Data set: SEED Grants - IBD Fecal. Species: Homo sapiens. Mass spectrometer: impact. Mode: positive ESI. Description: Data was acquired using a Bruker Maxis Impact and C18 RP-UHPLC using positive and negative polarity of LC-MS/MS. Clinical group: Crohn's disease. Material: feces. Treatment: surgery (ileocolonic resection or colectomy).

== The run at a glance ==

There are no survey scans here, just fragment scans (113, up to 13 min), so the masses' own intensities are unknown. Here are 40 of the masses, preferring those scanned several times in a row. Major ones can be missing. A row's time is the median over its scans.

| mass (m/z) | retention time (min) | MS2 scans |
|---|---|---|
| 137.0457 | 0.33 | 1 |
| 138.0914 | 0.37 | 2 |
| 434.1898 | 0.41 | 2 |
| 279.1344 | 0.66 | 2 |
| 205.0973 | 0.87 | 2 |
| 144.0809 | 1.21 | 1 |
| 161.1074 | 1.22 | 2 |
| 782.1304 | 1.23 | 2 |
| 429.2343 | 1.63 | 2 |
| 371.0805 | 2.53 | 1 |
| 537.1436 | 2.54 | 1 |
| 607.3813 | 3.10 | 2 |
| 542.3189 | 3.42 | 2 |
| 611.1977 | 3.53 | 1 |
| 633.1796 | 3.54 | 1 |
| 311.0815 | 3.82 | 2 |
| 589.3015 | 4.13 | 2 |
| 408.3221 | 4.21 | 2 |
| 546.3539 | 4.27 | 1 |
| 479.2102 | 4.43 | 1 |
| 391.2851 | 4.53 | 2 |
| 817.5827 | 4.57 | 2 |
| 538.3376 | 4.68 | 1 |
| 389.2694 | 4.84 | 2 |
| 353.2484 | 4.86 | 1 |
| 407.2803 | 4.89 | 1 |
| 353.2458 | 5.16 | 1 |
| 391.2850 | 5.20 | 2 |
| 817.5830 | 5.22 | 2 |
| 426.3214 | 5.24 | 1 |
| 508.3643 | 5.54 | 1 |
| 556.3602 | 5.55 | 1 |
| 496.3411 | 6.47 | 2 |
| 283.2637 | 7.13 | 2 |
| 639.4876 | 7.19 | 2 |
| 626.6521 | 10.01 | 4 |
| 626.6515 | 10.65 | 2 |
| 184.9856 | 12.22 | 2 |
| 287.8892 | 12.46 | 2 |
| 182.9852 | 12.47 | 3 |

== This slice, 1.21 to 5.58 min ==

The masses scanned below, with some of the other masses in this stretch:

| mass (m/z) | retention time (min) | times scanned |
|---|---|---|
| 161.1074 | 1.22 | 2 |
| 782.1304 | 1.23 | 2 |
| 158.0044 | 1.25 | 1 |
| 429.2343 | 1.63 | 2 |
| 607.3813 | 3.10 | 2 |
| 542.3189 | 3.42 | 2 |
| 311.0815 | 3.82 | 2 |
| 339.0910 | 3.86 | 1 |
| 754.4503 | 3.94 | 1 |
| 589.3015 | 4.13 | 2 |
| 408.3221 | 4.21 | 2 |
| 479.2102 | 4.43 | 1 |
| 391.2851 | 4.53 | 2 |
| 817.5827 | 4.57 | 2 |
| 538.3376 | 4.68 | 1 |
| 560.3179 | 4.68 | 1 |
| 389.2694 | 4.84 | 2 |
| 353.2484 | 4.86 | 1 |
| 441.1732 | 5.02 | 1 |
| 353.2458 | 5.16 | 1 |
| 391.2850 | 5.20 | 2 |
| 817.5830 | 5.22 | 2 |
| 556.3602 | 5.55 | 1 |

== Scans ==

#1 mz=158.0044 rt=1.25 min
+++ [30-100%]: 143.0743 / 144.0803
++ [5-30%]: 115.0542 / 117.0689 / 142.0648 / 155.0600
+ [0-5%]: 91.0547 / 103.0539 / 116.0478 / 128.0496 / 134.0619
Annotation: Formula: undetermined. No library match.

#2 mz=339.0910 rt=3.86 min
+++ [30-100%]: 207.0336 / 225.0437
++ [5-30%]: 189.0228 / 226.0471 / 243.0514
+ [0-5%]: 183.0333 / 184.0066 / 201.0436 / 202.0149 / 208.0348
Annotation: Likely siloxane background ion. (p = 0.95)

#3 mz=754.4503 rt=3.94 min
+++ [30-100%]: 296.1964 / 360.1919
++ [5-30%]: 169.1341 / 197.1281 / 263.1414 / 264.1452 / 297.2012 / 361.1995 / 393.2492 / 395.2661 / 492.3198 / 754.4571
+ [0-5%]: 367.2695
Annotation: Likely formula C39H59N7O8 ([M+H]+, ion C39H60N7O8+). (p = 0.88).
Structure candidates for C39H59N7O8 [M+H]+, most likely first:
- CC(C)C(N)C(=O)N1CCCC1C(=O)NC(C(=O)NC(C(=O)N1CCCC1C(=O)N1CCCC1C(=O)NC(Cc1ccccc1)C(=O)O)C(C)C)C(C)C (in silico) (12%)
- other (88%)

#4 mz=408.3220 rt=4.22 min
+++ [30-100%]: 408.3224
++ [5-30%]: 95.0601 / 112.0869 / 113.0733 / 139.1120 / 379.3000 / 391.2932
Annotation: Likely formula C23H41N3O3 ([M+H]+, ion C23H42N3O3+). (p = 0.81).
Structure candidates for C23H41N3O3 [M+H]+, most likely first:
- O=C(O)CCCCCCCCCCCCCCCCC(=O)NCCc1cnc[nH]1 (in silico) (11%)
- CCCCCCCCCCCCCCCCC(=O)NC(Cc1ncc[nH]1)C(=O)O (9%)
- 2-(heptadecanoylamino)-3-(1H-imidazol-5-yl)propanoic acid, CCCCCCCCCCCCCCCCC(=O)NC(Cc1cnc[nH]1)C(=O)O (in silico) (3%)
- other (77%)

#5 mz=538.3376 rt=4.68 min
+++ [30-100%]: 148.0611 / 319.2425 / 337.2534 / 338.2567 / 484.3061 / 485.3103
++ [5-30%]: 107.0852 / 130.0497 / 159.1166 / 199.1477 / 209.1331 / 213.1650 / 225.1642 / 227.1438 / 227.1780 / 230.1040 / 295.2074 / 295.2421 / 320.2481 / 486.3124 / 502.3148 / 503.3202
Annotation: [M+H]+, C29H47NO8, C(CC(C)C1CCC2C3C(O)CC4CC(O)CCC4(C)C3CC(O)C12C)C(=O)NC(CCC(=O)O)C(=O)O, Glu-CA [level 2]

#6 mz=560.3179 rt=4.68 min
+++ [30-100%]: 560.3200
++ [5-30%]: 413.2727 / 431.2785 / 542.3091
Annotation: Comes out with scan 5, and together they fit one molecule, C29H47NO8, as [M+H]+ there and [M+Na]+ here. That would make the ion C29H47NNaO8+.

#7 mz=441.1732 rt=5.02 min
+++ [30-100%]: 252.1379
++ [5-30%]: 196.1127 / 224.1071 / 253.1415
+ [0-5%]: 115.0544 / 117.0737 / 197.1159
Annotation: Formula: undetermined. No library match.

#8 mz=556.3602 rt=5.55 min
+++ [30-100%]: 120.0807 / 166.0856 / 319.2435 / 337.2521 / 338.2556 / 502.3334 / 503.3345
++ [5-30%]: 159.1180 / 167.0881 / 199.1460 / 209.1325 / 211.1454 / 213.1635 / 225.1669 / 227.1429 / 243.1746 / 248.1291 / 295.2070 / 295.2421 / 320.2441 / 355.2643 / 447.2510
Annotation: Low-mass fragments fit 120.0807 C8H10N+. Formula: undetermined. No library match.

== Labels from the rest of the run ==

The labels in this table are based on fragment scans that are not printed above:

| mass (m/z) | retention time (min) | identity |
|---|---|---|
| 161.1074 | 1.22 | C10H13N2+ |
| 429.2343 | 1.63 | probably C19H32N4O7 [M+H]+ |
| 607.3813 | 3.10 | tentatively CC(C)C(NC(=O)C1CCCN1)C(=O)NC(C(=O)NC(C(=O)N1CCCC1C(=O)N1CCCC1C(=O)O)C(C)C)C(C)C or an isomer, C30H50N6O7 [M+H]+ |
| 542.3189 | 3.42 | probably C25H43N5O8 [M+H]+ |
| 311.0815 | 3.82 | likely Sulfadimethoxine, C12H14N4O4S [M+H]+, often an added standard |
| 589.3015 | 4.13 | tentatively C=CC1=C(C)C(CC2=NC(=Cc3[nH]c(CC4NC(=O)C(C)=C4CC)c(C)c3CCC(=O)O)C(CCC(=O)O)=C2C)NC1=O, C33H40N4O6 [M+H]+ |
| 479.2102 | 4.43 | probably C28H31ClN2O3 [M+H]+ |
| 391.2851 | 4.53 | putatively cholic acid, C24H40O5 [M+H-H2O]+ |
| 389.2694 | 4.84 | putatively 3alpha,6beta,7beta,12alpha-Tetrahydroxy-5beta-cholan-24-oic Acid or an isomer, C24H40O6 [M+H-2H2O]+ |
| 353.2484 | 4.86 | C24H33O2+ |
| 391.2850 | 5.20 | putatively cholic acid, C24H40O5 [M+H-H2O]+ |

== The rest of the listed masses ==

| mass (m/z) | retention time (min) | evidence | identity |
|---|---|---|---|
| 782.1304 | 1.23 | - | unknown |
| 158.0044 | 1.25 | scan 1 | unknown |
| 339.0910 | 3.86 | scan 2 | probably a siloxane background ion |
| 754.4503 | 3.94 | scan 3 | probably C39H59N7O8 [M+H]+ |
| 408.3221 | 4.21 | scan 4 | probably C23H41N3O3 [M+H]+ |
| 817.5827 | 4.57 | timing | probably [2M+H]+ of the molecule that gives 391.2851 (putatively cholic acid) |
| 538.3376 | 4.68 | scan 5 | putatively Glu-CA, C29H47NO8 [M+H]+ |
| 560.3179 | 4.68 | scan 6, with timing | probably [M+Na]+ of the molecule that gives 538.3376 (putatively Glu-CA) |
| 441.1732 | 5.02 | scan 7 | unknown |
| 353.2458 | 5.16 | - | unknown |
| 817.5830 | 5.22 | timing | probably [2M+H]+ of the molecule that gives 391.2850 (putatively cholic acid) |
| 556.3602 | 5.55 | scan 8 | unknown |

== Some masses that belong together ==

- At 4.53 min, 2 masses probably come from one molecule, putatively cholic acid (C24H40O5): 391.2851 [M+H-H2O]+ and 817.5827 [2M+H]+.
- At 4.68 min, 2 masses probably come from one molecule, putatively Glu-CA (C29H47NO8): 538.3376 [M+H]+ and 560.3179 [M+Na]+.
- At 5.20 min, 2 masses probably come from one molecule, putatively cholic acid (C24H40O5): 391.2850 [M+H-H2O]+ and 817.5830 [2M+H]+.